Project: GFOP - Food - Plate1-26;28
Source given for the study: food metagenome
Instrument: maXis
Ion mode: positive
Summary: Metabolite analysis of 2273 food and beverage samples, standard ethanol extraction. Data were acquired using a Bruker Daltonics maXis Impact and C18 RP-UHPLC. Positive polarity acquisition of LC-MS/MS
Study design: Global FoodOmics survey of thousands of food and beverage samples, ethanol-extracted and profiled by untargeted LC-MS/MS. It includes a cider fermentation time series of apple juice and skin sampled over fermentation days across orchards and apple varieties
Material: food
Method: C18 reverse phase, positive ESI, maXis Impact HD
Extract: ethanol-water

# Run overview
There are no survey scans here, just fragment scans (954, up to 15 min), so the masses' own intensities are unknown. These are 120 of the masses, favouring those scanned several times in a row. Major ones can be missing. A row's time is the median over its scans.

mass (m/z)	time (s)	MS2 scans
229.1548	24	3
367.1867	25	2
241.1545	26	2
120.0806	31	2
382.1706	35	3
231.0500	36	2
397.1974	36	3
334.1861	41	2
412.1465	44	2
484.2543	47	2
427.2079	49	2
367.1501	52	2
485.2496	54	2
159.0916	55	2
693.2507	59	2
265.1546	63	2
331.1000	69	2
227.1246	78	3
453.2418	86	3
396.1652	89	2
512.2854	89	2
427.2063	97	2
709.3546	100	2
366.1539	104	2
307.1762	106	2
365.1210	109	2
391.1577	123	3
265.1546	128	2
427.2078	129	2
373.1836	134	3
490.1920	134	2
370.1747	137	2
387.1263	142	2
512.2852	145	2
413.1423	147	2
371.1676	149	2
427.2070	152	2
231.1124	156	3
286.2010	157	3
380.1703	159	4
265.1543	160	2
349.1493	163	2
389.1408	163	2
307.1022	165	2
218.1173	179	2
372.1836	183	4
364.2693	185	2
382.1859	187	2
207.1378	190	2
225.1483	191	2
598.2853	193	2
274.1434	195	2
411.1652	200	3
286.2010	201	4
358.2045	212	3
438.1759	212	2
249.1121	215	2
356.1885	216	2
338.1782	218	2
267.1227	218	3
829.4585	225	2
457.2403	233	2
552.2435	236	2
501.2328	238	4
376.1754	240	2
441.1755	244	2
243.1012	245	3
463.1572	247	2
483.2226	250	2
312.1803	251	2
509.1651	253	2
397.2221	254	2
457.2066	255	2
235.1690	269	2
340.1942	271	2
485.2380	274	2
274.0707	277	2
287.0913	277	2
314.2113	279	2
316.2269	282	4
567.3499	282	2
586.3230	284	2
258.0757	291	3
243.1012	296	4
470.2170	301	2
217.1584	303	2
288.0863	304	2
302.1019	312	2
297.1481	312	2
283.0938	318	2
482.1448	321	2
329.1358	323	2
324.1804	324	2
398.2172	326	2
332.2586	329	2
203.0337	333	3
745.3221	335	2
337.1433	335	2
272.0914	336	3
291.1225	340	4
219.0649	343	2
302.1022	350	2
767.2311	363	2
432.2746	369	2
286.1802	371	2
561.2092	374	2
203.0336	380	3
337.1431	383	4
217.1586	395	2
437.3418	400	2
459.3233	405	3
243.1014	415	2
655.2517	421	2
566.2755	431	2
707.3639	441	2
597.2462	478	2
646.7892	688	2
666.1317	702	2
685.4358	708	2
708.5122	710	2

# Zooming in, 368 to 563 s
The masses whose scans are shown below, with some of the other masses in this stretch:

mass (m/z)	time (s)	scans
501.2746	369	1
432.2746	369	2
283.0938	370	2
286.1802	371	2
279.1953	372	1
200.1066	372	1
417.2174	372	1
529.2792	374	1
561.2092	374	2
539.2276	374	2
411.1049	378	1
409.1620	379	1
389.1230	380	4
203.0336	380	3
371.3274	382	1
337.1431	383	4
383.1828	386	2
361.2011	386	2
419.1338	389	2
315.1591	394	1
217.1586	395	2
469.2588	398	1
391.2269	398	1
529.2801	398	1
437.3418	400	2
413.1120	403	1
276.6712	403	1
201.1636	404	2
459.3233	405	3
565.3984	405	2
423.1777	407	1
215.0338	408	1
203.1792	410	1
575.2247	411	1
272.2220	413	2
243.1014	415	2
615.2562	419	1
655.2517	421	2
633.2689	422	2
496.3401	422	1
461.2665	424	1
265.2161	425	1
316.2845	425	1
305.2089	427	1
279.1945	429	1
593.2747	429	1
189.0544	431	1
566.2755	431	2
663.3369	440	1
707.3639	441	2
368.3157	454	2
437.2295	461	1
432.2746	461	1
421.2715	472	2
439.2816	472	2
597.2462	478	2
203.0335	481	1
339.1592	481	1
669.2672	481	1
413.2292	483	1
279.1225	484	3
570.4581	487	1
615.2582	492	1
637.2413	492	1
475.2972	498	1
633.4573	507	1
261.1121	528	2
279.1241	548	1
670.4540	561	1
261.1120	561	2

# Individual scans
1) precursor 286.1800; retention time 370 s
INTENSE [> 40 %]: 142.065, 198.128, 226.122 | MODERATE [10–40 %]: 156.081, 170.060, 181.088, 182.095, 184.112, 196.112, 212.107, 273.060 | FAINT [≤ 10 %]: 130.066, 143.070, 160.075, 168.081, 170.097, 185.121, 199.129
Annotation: Likely formula C18H23NO2 ([M+H]+, ion C18H24NO2+).

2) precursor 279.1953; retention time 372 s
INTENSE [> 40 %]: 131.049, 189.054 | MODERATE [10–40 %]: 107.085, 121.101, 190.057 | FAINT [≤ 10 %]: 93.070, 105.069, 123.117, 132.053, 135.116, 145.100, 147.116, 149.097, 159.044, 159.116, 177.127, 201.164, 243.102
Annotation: Ion formula C17H27O3+; adduct and structure open. A better scan would help confirm this. Some main peaks are unassigned, so the spectrum may be mixed.

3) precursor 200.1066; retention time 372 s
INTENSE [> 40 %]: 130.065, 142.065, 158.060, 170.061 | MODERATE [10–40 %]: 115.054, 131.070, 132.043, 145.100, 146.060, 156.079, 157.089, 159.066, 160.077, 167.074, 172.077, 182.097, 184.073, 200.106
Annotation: Ion formula C13H14NO+; adduct and structure open.
Ranked candidates for C13H13NO [M+H]+:
- 0.21 3-(3'-Methyl-2'-butenylidene)-2-indolinone, CC(C)=CC=C1C(=O)Nc2ccccc21
- 0.08 7,7-dimethyl-1H-pyrano[2,3-g]indole, CC1(C)C=Cc2c(ccc3cc[nH]c23)O1
- 0.08 2-(3-methylbut-2-enylidene)-1H-indol-3-one, CC(C)=CC=C1Nc2ccccc2C1=O
- 0.63 other

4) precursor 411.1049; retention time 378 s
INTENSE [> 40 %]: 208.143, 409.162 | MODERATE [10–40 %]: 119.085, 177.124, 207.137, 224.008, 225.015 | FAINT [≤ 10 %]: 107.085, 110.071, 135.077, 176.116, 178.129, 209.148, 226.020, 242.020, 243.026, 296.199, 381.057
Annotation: Tentative composition C20H20NaO8+. Some main peaks are unassigned, so the spectrum may be mixed.

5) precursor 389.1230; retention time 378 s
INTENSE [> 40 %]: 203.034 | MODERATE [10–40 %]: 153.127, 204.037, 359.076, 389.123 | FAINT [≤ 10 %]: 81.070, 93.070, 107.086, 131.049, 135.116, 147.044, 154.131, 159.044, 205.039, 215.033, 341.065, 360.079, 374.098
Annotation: Likely 5-Demethylnobiletin, COc1ccc(-c2cc(=O)c3c(O)c(OC)c(OC)c(OC)c3o2)cc1OC or a close isomer (C20H20O8, [M+H]+). Likely class: Flavonoids.
Ranked candidates for C20H20O8 [M+H]+:
- 0.06 5-Demethylnobiletin, COc1ccc(-c2cc(=O)c3c(O)c(OC)c(OC)c(OC)c3o2)cc1OC
- 0.04 UNII-8YB4C23QVN, COc1ccc(-c2cc(=O)c3c(OC)c(OC)c(O)c(OC)c3o2)cc1OC
- 0.90 other

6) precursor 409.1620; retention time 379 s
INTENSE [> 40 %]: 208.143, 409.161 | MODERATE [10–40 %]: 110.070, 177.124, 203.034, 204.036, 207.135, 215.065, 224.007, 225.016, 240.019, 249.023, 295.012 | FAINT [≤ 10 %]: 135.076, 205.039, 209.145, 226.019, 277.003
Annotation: Ion formula C22H26NaO6+; adduct and structure open.

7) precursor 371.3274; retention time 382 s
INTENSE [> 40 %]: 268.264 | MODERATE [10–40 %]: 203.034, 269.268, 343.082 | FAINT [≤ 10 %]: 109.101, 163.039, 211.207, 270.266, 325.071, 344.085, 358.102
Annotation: Tentative composition C21H43N2O3+.

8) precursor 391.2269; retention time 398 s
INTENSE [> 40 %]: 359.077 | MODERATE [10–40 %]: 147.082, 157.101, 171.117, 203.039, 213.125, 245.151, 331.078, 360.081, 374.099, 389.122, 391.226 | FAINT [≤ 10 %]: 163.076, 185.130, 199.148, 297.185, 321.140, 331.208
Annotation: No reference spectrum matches. Formula: undetermined. Small ions: 171.117 C13H15+, 157.101 C12H13+.

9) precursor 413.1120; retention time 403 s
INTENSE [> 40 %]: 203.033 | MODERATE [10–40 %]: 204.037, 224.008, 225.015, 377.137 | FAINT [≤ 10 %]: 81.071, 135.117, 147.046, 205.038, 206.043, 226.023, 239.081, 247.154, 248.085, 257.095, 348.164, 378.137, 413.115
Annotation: Tentative composition C21H23ClNaO5+.

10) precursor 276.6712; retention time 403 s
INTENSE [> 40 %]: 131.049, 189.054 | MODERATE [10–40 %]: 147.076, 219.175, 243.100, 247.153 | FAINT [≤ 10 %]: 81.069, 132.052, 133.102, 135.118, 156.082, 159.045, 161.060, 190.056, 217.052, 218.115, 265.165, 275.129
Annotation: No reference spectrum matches. Formula: undetermined.

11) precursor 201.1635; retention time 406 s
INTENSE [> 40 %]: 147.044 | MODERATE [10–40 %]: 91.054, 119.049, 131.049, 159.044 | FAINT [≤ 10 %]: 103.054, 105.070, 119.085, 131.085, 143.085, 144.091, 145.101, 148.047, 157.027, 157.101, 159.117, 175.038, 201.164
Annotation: Tentative composition C15H21+. The call may need more than this one scan. Some main peaks are unassigned, so the spectrum may be mixed.

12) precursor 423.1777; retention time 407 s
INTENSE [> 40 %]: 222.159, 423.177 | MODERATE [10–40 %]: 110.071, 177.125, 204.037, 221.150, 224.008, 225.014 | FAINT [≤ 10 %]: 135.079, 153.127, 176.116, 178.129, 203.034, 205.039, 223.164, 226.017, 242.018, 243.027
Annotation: Assigned ions: 221.150 C12H22NaO2+, 177.125 C10H18NaO+. Likely formula C23H28O6 ([M+Na]+, ion C23H28NaO6+).

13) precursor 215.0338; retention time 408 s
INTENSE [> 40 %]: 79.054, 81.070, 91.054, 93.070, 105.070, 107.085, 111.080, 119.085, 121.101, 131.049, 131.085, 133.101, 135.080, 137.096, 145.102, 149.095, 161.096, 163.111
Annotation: Tentative composition C12H7O4+. The call may need more than this one scan. Some main peaks are unassigned, so the spectrum may be mixed.

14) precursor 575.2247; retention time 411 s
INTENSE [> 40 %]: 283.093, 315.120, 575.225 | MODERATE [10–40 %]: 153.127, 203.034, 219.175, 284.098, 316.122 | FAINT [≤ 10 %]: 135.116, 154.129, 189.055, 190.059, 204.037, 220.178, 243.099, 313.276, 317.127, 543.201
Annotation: Tentative composition C31H36NaO9+.

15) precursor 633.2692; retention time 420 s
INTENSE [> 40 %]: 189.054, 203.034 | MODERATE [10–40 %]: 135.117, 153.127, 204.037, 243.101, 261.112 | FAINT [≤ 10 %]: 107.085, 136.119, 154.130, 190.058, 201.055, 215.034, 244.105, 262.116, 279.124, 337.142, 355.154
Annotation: Assigned product ions: 203.034 C11H7O4+, 189.054 C11H9O3+. Tentative composition C36H41O10+.
Ranked candidates for C36H40O10 [M+H]+:
- 0.13 COc1ccc2ccc(=O)oc2c1CC(O)C(C)(C)OC(CCC(C)=CCOc1c2ccoc2cc2oc(=O)ccc12)C(C)(C)O (in silico)
- 0.87 other

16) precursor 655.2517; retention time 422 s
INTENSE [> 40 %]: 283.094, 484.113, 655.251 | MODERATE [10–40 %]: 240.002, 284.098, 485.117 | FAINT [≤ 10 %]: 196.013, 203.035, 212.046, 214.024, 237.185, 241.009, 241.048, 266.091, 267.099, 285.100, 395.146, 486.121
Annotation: Fragment formulas: 395.146 C21H24NaO6+, 283.094 C15H16NaO4+, 237.185 C15H25O2+. Likely formula C36H40O10 ([M+Na]+, ion C36H40NaO10+).
Ranked candidates for C36H40O10 [M+Na]+:
- 0.15 COc1ccc2ccc(=O)oc2c1CC1OC2(C=Cc3c(cc4occc4c3OCC=C(C)CCC(O)C(C)(C)O)O2)OC1(C)C (in silico)
- 0.85 other

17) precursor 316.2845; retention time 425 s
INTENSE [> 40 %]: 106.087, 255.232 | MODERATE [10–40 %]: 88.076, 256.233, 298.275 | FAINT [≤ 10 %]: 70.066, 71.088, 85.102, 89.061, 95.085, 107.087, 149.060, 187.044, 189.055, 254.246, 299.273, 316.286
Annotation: Likely N,N-bis(2-hydroxyethyl)tetradecanamide, CCCCCCCCCCCCCC(=O)N(CCO)CCO or a close isomer (C18H37NO3, [M+H]+). Likely class: Fatty Acyls.

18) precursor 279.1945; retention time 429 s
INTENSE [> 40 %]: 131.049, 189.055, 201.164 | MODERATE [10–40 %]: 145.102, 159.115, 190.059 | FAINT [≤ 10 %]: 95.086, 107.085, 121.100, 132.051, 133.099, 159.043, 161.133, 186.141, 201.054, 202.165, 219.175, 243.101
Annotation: Tentative composition C17H27O3+. The call may need more than this one scan.

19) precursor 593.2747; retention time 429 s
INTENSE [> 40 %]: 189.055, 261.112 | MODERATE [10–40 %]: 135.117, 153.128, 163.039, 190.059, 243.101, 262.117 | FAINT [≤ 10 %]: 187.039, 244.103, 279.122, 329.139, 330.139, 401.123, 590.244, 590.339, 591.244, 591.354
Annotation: Tentative composition C34H41O9+.

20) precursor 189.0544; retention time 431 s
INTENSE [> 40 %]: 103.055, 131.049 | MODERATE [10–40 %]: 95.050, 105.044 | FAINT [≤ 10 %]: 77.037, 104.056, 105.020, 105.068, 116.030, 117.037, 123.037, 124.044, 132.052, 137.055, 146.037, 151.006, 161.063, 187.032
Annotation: Tentative composition C11H9O3+. The call may need more than this one scan.

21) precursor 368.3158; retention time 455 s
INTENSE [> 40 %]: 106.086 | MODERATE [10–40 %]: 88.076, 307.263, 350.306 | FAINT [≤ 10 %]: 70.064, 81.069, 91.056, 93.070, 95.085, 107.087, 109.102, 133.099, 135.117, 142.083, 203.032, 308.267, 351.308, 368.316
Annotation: A weak lead: FA 18:2 amide of diethanolamine, C22H41NO3, [M+H]+.

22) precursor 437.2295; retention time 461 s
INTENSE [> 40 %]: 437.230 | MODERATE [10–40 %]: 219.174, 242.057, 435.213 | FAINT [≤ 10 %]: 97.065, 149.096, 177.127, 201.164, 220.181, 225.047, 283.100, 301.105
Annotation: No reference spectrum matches. Formula: undetermined. Small ions: 149.096 C10H13O+, 97.065 C6H9O+.

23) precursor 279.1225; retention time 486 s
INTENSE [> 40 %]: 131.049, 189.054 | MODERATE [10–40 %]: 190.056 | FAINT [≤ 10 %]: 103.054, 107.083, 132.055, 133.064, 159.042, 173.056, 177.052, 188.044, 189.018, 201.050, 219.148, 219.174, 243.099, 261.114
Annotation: Tentative composition C15H19O5+. The call may need more than this one scan.
Ranked candidates for C15H18O5 [M+H]+:
- 0.54 Meranzin, COc1ccc2ccc(=O)oc2c1CC(O)C(C)(C)O
- 0.46 other

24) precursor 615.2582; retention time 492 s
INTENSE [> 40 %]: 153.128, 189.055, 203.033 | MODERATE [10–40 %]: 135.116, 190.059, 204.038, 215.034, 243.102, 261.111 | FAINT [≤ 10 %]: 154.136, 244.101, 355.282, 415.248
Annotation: Tentative composition C36H39O9+. Another ion of the same compound would help confirm this.

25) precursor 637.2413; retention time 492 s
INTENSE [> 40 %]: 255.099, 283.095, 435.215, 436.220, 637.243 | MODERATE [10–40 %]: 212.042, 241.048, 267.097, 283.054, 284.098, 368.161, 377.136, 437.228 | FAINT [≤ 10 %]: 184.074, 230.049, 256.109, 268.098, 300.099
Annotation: Tentative composition C36H38NaO9+.

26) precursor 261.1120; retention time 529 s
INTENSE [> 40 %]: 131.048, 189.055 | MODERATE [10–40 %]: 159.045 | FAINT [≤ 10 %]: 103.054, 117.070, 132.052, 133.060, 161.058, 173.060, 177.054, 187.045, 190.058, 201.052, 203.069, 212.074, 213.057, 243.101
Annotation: Peaks explained: 189.055 C11H9O3+, 159.045 C10H7O2+, 131.048 C9H7O+, 103.054 C8H7+. Likely formula C15H16O4 ([M+H]+, ion C15H17O4+). Likely class: Coumarins and derivatives.
Ranked candidates:
- 0.13 Meranzin, COc1ccc2ccc(=O)oc2c1CC(O)C(C)(C)O as [M+H-H2O]+
- 0.09 Isomeranzin, COc1ccc2ccc(=O)oc2c1CC(=O)C(C)C as [M+H]+
- 0.08 Meranzin, COc1ccc2ccc(=O)oc2c1CC1OC1(C)C as [M+H]+
- 0.70 other

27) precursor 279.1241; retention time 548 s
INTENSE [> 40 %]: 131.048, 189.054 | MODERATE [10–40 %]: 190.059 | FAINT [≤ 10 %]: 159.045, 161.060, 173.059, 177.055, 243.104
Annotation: Likely Meranzin, COc1ccc2ccc(=O)oc2c1CC(O)C(C)(C)O or a close isomer (C15H18O5, [M+H]+). Likely class: Coumarins and derivatives.
Ranked candidates for C15H18O5 [M+H]+:
- 0.43 Meranzin, COc1ccc2ccc(=O)oc2c1CC(O)C(C)(C)O
- 0.57 other

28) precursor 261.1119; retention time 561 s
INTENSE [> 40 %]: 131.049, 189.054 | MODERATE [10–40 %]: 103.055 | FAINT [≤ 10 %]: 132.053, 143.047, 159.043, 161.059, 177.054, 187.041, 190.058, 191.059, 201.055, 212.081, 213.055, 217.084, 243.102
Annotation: Fragment formulas: 189.054 C11H9O3+, 159.043 C10H7O2+, 131.049 C9H7O+, 103.055 C8H7+. Likely formula C15H16O4 ([M+H]+, ion C15H17O4+). Likely class: Coumarins and derivatives.
Ranked candidates:
- 0.13 Meranzin, COc1ccc2ccc(=O)oc2c1CC(O)C(C)(C)O as [M+H-H2O]+
- 0.09 Isomeranzin, COc1ccc2ccc(=O)oc2c1CC(=O)C(C)C as [M+H]+
- 0.08 Meranzin, COc1ccc2ccc(=O)oc2c1CC1OC1(C)C as [M+H]+
- 0.70 other

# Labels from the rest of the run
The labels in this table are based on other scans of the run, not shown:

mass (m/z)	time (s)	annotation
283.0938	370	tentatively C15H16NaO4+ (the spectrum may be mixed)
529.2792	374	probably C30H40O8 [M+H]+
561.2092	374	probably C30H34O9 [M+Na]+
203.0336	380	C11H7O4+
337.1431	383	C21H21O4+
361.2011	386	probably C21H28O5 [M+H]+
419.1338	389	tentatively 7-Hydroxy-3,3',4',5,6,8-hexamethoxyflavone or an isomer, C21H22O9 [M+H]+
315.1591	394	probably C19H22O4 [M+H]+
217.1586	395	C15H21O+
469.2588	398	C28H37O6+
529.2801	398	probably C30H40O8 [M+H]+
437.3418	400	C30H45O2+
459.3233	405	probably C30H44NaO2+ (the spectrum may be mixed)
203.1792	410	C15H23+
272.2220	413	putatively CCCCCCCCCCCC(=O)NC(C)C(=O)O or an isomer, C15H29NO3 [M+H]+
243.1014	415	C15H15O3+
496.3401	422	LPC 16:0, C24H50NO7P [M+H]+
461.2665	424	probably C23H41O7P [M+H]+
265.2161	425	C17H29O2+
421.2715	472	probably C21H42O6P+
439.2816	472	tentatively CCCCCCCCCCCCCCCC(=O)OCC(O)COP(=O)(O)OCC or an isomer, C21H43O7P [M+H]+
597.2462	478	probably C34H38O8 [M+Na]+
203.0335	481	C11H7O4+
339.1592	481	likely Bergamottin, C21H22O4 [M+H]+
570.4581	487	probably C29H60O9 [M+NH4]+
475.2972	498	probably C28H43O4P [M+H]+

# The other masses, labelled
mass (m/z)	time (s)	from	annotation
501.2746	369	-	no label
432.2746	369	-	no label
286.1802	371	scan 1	probably C18H23NO2 [M+H]+
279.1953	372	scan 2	probably C17H27O3+ (the spectrum may be mixed)
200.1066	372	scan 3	C13H14NO+
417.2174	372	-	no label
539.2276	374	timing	probably [M+H]+ of the molecule that gives 561.2092 (C30H34O9)
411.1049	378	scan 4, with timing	probably [M+Na]+ of the molecule that gives 389.1230 (likely 5-Demethylnobiletin or an isomer)
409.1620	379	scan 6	probably C22H26NaO6+
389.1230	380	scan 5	likely 5-Demethylnobiletin or an isomer, C20H20O8 [M+H]+
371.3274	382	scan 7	tentatively C21H43N2O3+
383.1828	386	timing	probably [M+Na]+ of the molecule that gives 361.2011 (C21H28O5)
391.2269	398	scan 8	no label
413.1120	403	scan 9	tentatively C21H23ClNaO5+
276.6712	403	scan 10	no label
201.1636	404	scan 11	tentatively C15H21+ (the spectrum may be mixed)
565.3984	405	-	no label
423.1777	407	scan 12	probably C23H28O6 [M+Na]+
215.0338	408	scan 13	tentatively C12H7O4+ (the spectrum may be mixed)
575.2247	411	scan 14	tentatively C31H36NaO9+
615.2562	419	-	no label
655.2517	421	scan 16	probably C36H40O10 [M+Na]+
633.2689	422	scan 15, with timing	probably [M+H]+ of the molecule that gives 655.2517 (C36H40O10)
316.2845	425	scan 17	likely N,N-bis(2-hydroxyethyl)tetradecanamide or an isomer, C18H37NO3 [M+H]+, usually a lab contaminant
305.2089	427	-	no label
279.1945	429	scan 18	tentatively C17H27O3+
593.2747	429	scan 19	tentatively C34H41O9+
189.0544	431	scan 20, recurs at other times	tentatively C11H9O3+ (perhaps background, or a peak's tail)
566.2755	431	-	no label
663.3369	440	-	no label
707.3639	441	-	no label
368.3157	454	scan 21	tentatively FA 18:2 amide of diethanolamine, C22H41NO3 [M+H]+, usually a lab contaminant
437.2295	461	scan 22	no label
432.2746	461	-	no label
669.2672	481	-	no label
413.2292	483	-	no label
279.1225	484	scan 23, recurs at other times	tentatively C15H19O5+ (perhaps background, or a peak's tail)
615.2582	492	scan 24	tentatively C36H39O9+
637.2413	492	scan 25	tentatively C36H38NaO9+
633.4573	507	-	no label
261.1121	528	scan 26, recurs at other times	probably C15H16O4 [M+H]+ (perhaps background, or a peak's tail)
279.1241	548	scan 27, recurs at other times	likely Meranzin or an isomer, C15H18O5 [M+H]+ (perhaps background, or a peak's tail)
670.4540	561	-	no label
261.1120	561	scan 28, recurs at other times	probably C15H16O4 [M+H]+ (perhaps background, or a peak's tail)

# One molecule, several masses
- At 374 s, 2 masses probably come from one molecule, C30H34O9: 561.2092 [M+Na]+ and 539.2276 [M+H]+.
- At 380 s, 2 masses probably come from one molecule, likely 5-Demethylnobiletin or an isomer (C20H20O8): 389.1230 [M+H]+ and 411.1049 [M+Na]+.
- At 386 s, 2 masses probably come from one molecule, C21H28O5: 361.2011 [M+H]+ and 383.1828 [M+Na]+.
- At 421 s, 2 masses probably come from one molecule, C36H40O10: 655.2517 [M+Na]+ and 633.2689 [M+H]+.